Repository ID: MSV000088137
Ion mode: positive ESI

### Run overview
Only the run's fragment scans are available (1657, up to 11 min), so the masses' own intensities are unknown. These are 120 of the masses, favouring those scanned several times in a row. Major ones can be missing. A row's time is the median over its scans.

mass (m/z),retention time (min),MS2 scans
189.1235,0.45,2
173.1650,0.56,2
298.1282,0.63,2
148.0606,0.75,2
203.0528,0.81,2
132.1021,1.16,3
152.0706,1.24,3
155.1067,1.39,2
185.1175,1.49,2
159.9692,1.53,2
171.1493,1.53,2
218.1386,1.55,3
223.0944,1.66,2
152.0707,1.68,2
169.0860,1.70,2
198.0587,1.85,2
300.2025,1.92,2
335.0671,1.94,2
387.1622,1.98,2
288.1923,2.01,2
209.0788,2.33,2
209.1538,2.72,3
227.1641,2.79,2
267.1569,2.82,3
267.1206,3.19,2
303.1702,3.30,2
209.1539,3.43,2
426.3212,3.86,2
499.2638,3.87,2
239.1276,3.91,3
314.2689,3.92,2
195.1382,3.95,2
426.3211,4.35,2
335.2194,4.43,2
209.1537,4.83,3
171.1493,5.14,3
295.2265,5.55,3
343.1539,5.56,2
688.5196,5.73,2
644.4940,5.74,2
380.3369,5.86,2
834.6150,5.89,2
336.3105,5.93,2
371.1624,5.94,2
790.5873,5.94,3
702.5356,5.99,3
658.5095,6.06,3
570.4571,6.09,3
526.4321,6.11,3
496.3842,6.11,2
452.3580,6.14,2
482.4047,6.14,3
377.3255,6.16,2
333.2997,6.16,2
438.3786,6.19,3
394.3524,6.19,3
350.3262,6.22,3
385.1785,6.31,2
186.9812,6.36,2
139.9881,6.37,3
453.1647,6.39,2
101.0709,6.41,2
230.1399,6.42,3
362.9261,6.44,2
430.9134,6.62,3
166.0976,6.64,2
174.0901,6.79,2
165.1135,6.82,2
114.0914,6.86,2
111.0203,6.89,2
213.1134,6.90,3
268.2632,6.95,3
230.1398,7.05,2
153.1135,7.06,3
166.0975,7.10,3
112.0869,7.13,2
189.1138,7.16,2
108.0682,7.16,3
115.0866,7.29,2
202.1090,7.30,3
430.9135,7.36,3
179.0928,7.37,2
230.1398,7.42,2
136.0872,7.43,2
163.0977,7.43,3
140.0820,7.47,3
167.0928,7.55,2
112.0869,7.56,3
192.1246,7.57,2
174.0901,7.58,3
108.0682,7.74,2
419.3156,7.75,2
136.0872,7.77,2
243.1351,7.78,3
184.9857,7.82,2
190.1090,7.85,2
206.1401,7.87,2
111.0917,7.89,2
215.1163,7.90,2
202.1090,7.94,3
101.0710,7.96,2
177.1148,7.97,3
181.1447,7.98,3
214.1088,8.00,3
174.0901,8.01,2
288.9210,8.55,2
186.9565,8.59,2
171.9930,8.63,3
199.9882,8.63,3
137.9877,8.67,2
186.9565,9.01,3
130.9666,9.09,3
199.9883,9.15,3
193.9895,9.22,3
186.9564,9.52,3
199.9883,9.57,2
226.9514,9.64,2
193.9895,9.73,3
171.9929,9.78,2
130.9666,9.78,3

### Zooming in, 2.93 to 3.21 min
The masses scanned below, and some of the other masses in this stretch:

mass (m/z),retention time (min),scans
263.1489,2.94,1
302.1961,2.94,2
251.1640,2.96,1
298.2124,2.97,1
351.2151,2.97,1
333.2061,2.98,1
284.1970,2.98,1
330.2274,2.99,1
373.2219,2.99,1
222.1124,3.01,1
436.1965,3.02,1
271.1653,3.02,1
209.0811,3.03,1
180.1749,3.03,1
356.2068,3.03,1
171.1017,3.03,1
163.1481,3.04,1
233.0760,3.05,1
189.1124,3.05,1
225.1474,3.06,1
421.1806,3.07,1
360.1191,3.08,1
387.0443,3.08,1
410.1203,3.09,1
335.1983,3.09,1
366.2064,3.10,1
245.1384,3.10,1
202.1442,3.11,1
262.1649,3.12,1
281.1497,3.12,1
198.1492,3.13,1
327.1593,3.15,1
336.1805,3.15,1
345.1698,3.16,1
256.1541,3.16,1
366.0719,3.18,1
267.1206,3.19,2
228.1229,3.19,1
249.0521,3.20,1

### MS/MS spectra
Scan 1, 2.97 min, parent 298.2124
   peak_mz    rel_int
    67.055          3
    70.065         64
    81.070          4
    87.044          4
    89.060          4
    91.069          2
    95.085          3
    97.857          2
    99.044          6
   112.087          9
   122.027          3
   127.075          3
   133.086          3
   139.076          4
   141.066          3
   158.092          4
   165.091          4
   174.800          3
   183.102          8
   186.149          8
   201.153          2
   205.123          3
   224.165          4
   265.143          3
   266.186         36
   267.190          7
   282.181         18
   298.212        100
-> Tentative formulas, best first: C15H28N3O3+, score 0.58. If C15H28N3O3+: fragment formulas: 282.181 C14H24N3O3+, 266.186 C14H24N3O2+, 224.165 C13H22NO2+, 205.123 C13H17O2+, 186.149 C10H20NO2+, 183.102 C10H15O3+, 165.091 C10H13O2+, 158.092 C6H12N3O2+, 141.066 C6H9N2O2+, 139.076 C8H11O2+, 127.075 C7H11O2+, 112.087 C5H10N3+, 99.044 C5H7O2+, 95.085 C7H11+, 87.044 C4H7O2+, 81.070 C6H9+, 70.065 C4H8N+, 67.055 C5H7+. Neutral losses: CH4O to 266.186.

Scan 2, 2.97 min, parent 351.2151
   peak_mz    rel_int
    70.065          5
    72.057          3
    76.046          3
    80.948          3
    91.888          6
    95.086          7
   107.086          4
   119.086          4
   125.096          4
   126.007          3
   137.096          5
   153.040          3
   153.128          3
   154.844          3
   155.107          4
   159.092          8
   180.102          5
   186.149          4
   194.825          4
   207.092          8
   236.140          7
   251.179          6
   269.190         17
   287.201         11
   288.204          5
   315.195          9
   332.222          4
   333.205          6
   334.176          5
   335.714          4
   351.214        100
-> Neutral losses: H2O to 333.205, 2 H2O to 315.195. Small ions: 159.092 C10H11N2+, 155.107 C9H15O2+, 153.128 C10H17O+, 137.096 C9H13O+, 125.096 C8H13O+, 119.086 C9H11+, 107.086 C8H11+, 95.086 C7H11+, 70.065 C4H8N+. Often a marker: 159.092 (tryptophan immonium), 70.065 (proline immonium); isomers are possible.

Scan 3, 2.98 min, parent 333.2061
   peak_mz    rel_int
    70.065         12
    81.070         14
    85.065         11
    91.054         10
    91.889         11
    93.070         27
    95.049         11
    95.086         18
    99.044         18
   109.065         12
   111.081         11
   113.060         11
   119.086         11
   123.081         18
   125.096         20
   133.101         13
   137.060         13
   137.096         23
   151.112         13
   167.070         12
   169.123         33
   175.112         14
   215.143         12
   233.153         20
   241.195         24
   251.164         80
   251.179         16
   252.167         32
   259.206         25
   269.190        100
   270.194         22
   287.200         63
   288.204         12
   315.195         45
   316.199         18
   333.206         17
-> The ion is best explained as C20H29O4+.
Annotated peaks:
  333.206 C20H29O4+ precursor
  315.195 C20H27O3+ loss of H2O
  287.200 C19H27O2+ loss of CH2O2
  269.190 C19H25O+ loss of CH2O2 + H2O
  259.206 C18H27O+ loss of C2H2O3
  251.179 C19H23+
  251.164 C15H23O3+ loss of C5H6O
  241.195 C18H25+ loss of C2H4O4
  233.153 C15H21O2+
  215.143 C15H19O+
  175.112 C12H15O+
  169.123 C10H17O2+
  167.070 C9H11O3+
  151.112 C10H15O+
  137.096 C9H13O+
  137.060 C8H9O2+
  133.101 C10H13+
  125.096 C8H13O+
  123.081 C8H11O+
  119.086 C9H11+
  113.060 C6H9O2+
  111.081 C7H11O+
  109.065 C7H9O+
  99.044 C5H7O2+
  95.086 C7H11+
  95.049 C6H7O+
  93.070 C7H9+
  91.054 C7H7+
  85.065 C5H9O+
  81.070 C6H9+

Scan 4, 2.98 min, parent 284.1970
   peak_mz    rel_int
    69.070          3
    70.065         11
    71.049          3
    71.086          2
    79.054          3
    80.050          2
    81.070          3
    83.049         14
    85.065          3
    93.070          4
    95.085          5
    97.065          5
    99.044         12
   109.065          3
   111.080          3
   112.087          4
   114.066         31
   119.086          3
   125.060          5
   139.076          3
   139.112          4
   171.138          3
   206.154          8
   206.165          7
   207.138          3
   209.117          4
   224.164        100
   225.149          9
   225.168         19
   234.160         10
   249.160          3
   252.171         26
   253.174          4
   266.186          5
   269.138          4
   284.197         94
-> Formula C14H25N3O3 ([M+H]+), rings plus double bonds: 4. No structure assigned.
Annotated peaks:
  284.197 C14H26N3O3+ precursor
  266.186 C14H24N3O2+ loss of H2O
  252.171 C13H22N3O2+ loss of CH4O
  234.160 C13H20N3O+
  225.149 C13H21O3+ loss of CH5N3
  224.164 C13H22NO2+ loss of CH4N2O
  209.117 C12H17O3+ loss of C2H9N3
  206.165 C12H20N3+ loss of C2H6O3
  206.154 C13H20NO+ loss of CH6N2O2
  125.060 C7H9O2+
  114.066 C4H8N3O+
  112.087 C5H10N3+
  99.044 C5H7O2+
  97.065 C6H9O+
  95.085 C7H11+
  93.070 C7H9+
  83.049 C5H7O+
  70.065 C4H8N+

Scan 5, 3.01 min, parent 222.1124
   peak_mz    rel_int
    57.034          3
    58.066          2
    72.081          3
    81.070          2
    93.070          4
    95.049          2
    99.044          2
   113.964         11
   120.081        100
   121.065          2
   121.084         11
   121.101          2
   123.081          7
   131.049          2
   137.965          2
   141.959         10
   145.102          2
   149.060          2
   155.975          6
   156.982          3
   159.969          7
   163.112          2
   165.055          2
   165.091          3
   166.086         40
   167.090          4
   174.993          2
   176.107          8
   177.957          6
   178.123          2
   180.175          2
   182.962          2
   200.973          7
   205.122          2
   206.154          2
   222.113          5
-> [M+H]+ of C12H15NO3; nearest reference CCC(=O)NC(Cc1ccccc1)C(=O)O, or a close isomer.
Annotated peaks:
  222.113 C12H16NO3+ precursor
  176.107 C11H14NO+ loss of CH2O2
  166.086 C9H12NO2+ loss of C3H4O
  149.060 C9H9O2+ loss of C3H7NO
  131.049 C9H7O+ loss of C3H9NO2
  120.081 C8H10N+
  58.066 C3H8N+
  57.034 C3H5O+

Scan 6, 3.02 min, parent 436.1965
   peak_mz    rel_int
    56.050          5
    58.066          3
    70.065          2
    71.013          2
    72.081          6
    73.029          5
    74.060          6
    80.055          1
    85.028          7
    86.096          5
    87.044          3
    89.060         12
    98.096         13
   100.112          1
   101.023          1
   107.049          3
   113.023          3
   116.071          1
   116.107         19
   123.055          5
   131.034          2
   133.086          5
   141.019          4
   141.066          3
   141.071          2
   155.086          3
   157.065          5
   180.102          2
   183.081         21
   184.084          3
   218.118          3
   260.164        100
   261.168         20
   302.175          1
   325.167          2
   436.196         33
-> Likely Propranolol glucuronide, CC(C)NCC(COc1cccc2ccccc12)OC1OC(C(=O)O)C(O)C(O)C1O or a close isomer (C22H29NO8, [M+H]+). Estimated probability 0.71.
Annotated peaks:
  436.196 C22H30NO8+ precursor
  260.164 C16H22NO2+
  183.081 C13H11O+
  157.065 C11H9O+
  133.086 C6H13O3+
  116.107 C6H14NO+
  98.096 C6H12N+
  89.060 C4H9O2+
  86.096 C5H12N+
  85.028 C4H5O2+
  74.060 C3H8NO+
  73.029 C3H5O2+
  72.081 C4H10N+
  56.050 C3H6N+

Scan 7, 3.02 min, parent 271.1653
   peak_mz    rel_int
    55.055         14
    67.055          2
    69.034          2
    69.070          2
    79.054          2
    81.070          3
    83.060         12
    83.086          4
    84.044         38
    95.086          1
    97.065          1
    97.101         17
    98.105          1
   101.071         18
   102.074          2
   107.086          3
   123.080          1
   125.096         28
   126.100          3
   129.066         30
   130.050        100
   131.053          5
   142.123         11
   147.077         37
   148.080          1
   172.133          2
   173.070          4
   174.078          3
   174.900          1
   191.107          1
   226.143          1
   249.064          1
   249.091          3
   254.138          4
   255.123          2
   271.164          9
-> Ion C13H23N2O4+, likely [M+H]+ of C13H22N2O4; structure open. Estimated probability 0.91. Likely class: Carboxylic acids and derivatives.
Annotated peaks:
  271.164 C13H23N2O4+ precursor
  254.138 C13H20NO4+ loss of NH3
  147.077 C5H11N2O3+
  142.123 C8H16NO+
  130.050 C5H8NO3+
  129.066 C5H9N2O2+
  125.096 C8H13O+
  101.071 C4H9N2O+
  97.101 C7H13+
  84.044 C4H6NO+
  83.060 C4H7N2+
  55.055 C4H7+

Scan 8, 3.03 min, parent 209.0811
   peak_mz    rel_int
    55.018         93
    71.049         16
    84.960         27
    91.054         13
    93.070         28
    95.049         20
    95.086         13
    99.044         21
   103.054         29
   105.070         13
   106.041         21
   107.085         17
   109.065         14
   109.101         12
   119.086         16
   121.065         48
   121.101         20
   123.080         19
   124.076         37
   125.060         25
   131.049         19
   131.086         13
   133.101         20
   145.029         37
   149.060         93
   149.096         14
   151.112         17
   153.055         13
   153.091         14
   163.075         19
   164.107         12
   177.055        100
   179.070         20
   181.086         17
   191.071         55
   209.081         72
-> The ion is C11H13O4+. Estimated probability 1.00.
Annotated peaks:
  209.081 C11H13O4+ precursor
  191.071 C11H11O3+ loss of H2O
  181.086 C10H13O3+ loss of CO
  179.070 C10H11O3+ loss of CH2O
  177.055 C10H9O3+ loss of CH4O
  163.075 C10H11O2+ loss of CH2O2
  153.091 C9H13O2+ loss of C2O2
  153.055 C8H9O3+ loss of C3H4O
  149.060 C9H9O2+ loss of C2H4O2
  145.029 C9H5O2+
  131.086 C10H11+ loss of CH2O4
  131.049 C9H7O+ loss of C2H6O3
  125.060 C7H9O2+ loss of C4H4O2
  123.080 C8H11O+ loss of C3H2O3
  121.101 C9H13+ loss of C2O4
  121.065 C8H9O+ loss of C3H4O3
  119.086 C9H11+ loss of C2H2O4
  109.101 C8H13+ loss of C3O4
  109.065 C7H9O+
  107.085 C8H11+
  106.041 C7H6O+•
  105.070 C8H9+
  103.054 C8H7+
  99.044 C5H7O2+
  95.086 C7H11+
  95.049 C6H7O+
  93.070 C7H9+
  91.054 C7H7+
  71.049 C4H7O+
  55.018 C3H3O+

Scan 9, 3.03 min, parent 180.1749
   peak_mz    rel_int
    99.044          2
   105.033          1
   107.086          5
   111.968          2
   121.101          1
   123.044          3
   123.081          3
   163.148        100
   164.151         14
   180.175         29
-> The ion is C12H22N+. Estimated probability 1.00. Likely class: Organonitrogen compounds.
Annotated peaks:
  180.175 C12H22N+ precursor
  163.148 C12H19+ loss of NH3
  107.086 C8H11+ loss of C4H11N

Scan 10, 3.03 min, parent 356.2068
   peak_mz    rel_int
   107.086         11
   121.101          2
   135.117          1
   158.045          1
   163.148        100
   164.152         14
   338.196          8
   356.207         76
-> The ion is C18H30NO6+. Estimated probability 0.96. Likely class: Organooxygen compounds.
Annotated peaks:
  356.207 C18H30NO6+ precursor
  338.196 C18H28NO5+ loss of H2O
  163.148 C12H19+
  107.086 C8H11+

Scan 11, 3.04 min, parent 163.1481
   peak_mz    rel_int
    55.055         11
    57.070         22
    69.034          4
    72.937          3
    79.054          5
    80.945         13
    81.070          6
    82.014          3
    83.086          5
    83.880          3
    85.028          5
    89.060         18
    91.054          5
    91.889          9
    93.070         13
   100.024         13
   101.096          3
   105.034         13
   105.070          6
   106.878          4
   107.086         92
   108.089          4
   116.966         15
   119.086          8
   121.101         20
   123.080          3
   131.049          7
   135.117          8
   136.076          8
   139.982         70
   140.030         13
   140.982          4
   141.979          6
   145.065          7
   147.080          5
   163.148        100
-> The ion is C12H19+. Estimated probability 0.99.
Annotated peaks:
  163.148 C12H19+ precursor
  135.117 C10H15+ loss of C2H4
  121.101 C9H13+ loss of C3H6
  119.086 C9H11+ loss of C3H8
  107.086 C8H11+ loss of C4H8
  105.070 C8H9+ loss of C4H10
  93.070 C7H9+ loss of C5H10
  91.054 C7H7+ loss of C5H12
  83.086 C6H11+ loss of C6H8
  81.070 C6H9+ loss of C6H10
  79.054 C6H7+ loss of C6H12
  57.070 C4H9+
  55.055 C4H7+

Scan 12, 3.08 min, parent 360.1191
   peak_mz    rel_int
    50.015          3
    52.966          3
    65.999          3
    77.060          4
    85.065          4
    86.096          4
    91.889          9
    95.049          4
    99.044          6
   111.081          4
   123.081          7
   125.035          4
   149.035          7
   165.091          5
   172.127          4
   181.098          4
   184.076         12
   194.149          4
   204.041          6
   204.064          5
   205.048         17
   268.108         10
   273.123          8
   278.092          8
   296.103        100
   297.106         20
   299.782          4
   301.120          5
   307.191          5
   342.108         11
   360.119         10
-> Best ion formula, uncertain: C17H18N3O6+. Estimated probability 0.75.
Annotated peaks:
  360.119 C17H18N3O6+ precursor
  342.108 C17H16N3O5+ loss of H2O
  296.103 C16H14N3O3+ loss of CH2O2 + H2O
  278.092 C16H12N3O2+
  273.123 C15H17N2O3+ loss of C2HNO3
  268.108 C15H14N3O2+ loss of C2H4O4
  205.048 C9H7N3O3+•
  204.041 C9H6N3O3+
  184.076 C12H10NO+
  165.091 C10H13O2+
  149.035 C7H5N2O2+
  125.035 C5H5N2O2+
  123.081 C8H11O+
  111.081 C7H11O+
  99.044 C5H7O2+
  86.096 C5H12N+
  85.065 C5H9O+

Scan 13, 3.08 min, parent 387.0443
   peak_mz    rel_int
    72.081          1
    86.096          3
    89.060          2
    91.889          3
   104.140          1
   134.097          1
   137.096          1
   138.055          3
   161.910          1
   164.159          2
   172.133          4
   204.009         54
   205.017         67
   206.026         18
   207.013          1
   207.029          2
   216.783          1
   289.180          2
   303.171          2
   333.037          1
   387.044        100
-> The ion is C16H16N2NaO4S2+. Estimated probability 0.95. Likely class: Benzene and substituted derivatives.
Annotated peaks:
  387.044 C16H16N2NaO4S2+ precursor
  206.026 C8H9NNaO2S+
  205.017 C8H8NNaO2S+•
  204.009 C8H7NNaO2S+
  138.055 C7H8NO2+

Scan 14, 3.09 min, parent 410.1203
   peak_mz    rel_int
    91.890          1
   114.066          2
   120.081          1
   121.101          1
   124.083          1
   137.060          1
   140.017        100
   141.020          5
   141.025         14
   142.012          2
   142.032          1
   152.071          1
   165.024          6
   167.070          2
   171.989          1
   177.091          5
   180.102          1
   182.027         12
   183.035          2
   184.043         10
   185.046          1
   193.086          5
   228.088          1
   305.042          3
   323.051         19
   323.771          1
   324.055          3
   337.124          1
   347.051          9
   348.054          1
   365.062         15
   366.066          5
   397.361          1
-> Best ion formula, uncertain: C18H24N3O4S2+. Estimated probability 0.60.
Annotated peaks:
  365.062 C16H17N2O4S2+ loss of C2H7N
  347.051 C16H15N2O3S2+
  323.051 C14H15N2O3S2+ loss of C4H9NO
  193.086 C11H13O3+
  184.043 C8H10NO2S+
  182.027 C8H8NO2S+
  177.091 C11H13O2+
  141.025 C6H7NOS+•
  140.017 C6H6NOS+

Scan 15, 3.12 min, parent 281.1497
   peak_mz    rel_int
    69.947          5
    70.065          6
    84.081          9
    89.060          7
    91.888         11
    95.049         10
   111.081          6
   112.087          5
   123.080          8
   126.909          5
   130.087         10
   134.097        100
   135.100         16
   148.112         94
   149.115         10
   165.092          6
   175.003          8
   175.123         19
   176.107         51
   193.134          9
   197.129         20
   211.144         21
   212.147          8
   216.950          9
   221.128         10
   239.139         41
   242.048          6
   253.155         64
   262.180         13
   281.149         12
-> The ion is C14H21N2O4+. Estimated probability 0.98. Likely class: Carboxylic acids and derivatives.
Annotated peaks:
  281.149 C14H21N2O4+ precursor
  253.155 C13H21N2O3+ loss of CO
  239.139 C12H19N2O3+ loss of C2H2O
  221.128 C12H17N2O2+ loss of C2H4O2
  211.144 C11H19N2O2+ loss of C3H2O2
  197.129 C10H17N2O2+ loss of C4H4O2
  193.134 C11H17N2O+ loss of C3H4O3
  176.107 C11H14NO+
  175.123 C11H15N2+
  165.092 C10H13O2+
  148.112 C10H14N+
  134.097 C9H12N+
  130.087 C6H12NO2+
  123.080 C8H11O+
  111.081 C7H11O+
  95.049 C6H7O+
  84.081 C5H10N+
  70.065 C4H8N+
Ranked candidates for C14H20N2O4 [M+H]+:
  0.14 CC(=O)NC(CCCCn1c(C)ccc1C=O)C(=O)O (in silico)
  0.09 CC(=O)NC1C=CC(CCC(NC(C)=O)C(=O)O)C=C1
  0.04 CC(=O)NC(CCCCn1cccc1C(C)=O)C(=O)O (in silico)
  0.73 other

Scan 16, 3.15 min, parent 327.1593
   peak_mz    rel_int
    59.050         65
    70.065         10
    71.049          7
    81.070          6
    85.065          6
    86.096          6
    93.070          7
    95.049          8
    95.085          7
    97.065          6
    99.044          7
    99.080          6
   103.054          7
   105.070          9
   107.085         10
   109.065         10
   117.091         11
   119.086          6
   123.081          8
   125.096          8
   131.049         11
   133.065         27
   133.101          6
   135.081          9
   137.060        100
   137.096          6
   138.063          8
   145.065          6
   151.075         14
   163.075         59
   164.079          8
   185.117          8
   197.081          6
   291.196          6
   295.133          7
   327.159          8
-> Small ions: 151.075 C9H11O2+, 137.096 C9H13O+, 137.060 C8H9O2+, 135.081 C9H11O+, 133.101 C10H13+, 125.096 C8H13O+, 123.081 C8H11O+, 119.086 C9H11+, 117.091 C6H13O2+, 109.065 C7H9O+, 107.085 C8H11+, 105.070 C8H9+, 103.054 C8H7+, 99.080 C6H11O+, 99.044 C5H7O2+, 97.065 C6H9O+, 95.085 C7H11+, 95.049 C6H7O+, 93.070 C7H9+, 86.096 C5H12N+, 85.065 C5H9O+, 81.070 C6H9+, 71.049 C4H7O+, 70.065 C4H8N+, 59.050 C3H7O+.

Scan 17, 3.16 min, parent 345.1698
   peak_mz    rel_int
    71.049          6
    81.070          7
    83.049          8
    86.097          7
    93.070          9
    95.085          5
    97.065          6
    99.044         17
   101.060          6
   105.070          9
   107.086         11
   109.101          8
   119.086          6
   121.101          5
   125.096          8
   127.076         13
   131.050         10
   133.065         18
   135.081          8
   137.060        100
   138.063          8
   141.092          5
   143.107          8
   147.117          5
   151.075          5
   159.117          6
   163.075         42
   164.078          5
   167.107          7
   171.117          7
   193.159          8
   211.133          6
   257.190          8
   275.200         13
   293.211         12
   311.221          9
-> Ion C20H25O5+, likely [M+H]+ of C20H24O5; structure open. Estimated probability 0.87.
Annotated peaks:
  257.190 C18H25O+ loss of C2O4
  211.133 C12H19O3+
  193.159 C13H21O+
  171.117 C13H15+
  167.107 C10H15O2+
  163.075 C10H11O2+
  159.117 C12H15+
  151.075 C9H11O2+
  147.117 C11H15+
  143.107 C8H15O2+
  141.092 C8H13O2+
  137.060 C8H9O2+
  135.081 C9H11O+
  133.065 C9H9O+
  131.050 C9H7O+
  127.076 C7H11O2+
  125.096 C8H13O+
  121.101 C9H13+
  119.086 C9H11+
  109.101 C8H13+
  107.086 C8H11+
  105.070 C8H9+
  101.060 C5H9O2+
  99.044 C5H7O2+
  97.065 C6H9O+
  95.085 C7H11+
  93.070 C7H9+
  83.049 C5H7O+
  81.070 C6H9+
  71.049 C4H7O+

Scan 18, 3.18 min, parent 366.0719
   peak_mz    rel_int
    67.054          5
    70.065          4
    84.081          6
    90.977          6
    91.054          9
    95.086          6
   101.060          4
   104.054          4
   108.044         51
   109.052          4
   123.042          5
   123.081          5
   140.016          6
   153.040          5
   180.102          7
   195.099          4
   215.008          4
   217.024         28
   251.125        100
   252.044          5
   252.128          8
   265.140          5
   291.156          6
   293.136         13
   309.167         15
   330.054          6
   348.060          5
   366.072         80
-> Small ions: 123.081 C8H11O+, 108.044 C6H6NO+, 95.086 C7H11+, 91.054 C7H7+, 84.081 C5H10N+.

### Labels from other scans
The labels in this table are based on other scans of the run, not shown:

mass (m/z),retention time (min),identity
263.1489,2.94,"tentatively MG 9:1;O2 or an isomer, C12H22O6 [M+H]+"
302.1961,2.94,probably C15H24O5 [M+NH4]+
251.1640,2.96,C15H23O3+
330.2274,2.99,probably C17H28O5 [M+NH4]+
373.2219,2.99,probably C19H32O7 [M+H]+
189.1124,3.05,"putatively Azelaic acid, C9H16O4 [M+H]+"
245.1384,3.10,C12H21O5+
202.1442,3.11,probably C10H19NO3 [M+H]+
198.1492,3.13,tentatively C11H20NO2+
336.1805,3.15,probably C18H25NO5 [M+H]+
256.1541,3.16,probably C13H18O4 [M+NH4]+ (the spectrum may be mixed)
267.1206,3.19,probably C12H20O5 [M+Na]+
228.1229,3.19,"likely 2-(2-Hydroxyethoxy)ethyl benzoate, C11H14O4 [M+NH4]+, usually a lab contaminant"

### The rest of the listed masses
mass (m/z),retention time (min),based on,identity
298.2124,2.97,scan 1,unlabelled
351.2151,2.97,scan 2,unlabelled
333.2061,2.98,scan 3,C20H29O4+
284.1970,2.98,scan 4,probably C14H25N3O3 [M+H]+
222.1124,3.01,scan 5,"tentatively CCC(=O)NC(Cc1ccccc1)C(=O)O or an isomer, C12H15NO3 [M+H]+"
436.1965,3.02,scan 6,"likely Propranolol glucuronide or an isomer, C22H29NO8 [M+H]+"
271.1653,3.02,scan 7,probably C13H22N2O4 [M+H]+
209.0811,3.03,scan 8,C11H13O4+
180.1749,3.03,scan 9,C12H22N+
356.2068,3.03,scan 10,C18H30NO6+
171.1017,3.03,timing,probably [M+H-H2O]+ of the molecule that gives 189.1124 (putatively Azelaic acid)
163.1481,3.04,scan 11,C12H19+
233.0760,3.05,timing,probably [M+2Na-H]+ of the molecule that gives 189.1124 (putatively Azelaic acid)
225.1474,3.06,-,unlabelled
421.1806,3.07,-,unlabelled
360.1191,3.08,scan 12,tentatively C17H18N3O6+
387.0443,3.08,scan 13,C16H16N2NaO4S2+
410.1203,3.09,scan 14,tentatively C18H24N3O4S2+
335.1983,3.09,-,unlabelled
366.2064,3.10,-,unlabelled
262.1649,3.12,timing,probably [M+NH4]+ of the molecule that gives 267.1206 (C12H20O5)
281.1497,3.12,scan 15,C14H21N2O4+
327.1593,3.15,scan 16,unlabelled
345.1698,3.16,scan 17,probably C20H24O5 [M+H]+
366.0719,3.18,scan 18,unlabelled
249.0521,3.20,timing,"probably [M+K]+ of the molecule that gives 228.1229 (likely 2-(2-Hydroxyethoxy)ethyl benzoate), usually a lab contaminant"

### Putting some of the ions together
- At 3.05 min, 3 masses probably come from one molecule, putatively Azelaic acid (C9H16O4): 189.1124 [M+H]+, 171.1017 [M+H-H2O]+ and 233.0760 [M+2Na-H]+.
- At 3.19 min, 2 masses probably come from one molecule, C12H20O5: 267.1206 [M+Na]+ and 262.1649 [M+NH4]+.
- At 3.19 min, 2 masses probably come from one molecule, likely 2-(2-Hydroxyethoxy)ethyl benzoate (C11H14O4), usually a lab contaminant: 228.1229 [M+NH4]+ and 249.0521 [M+K]+.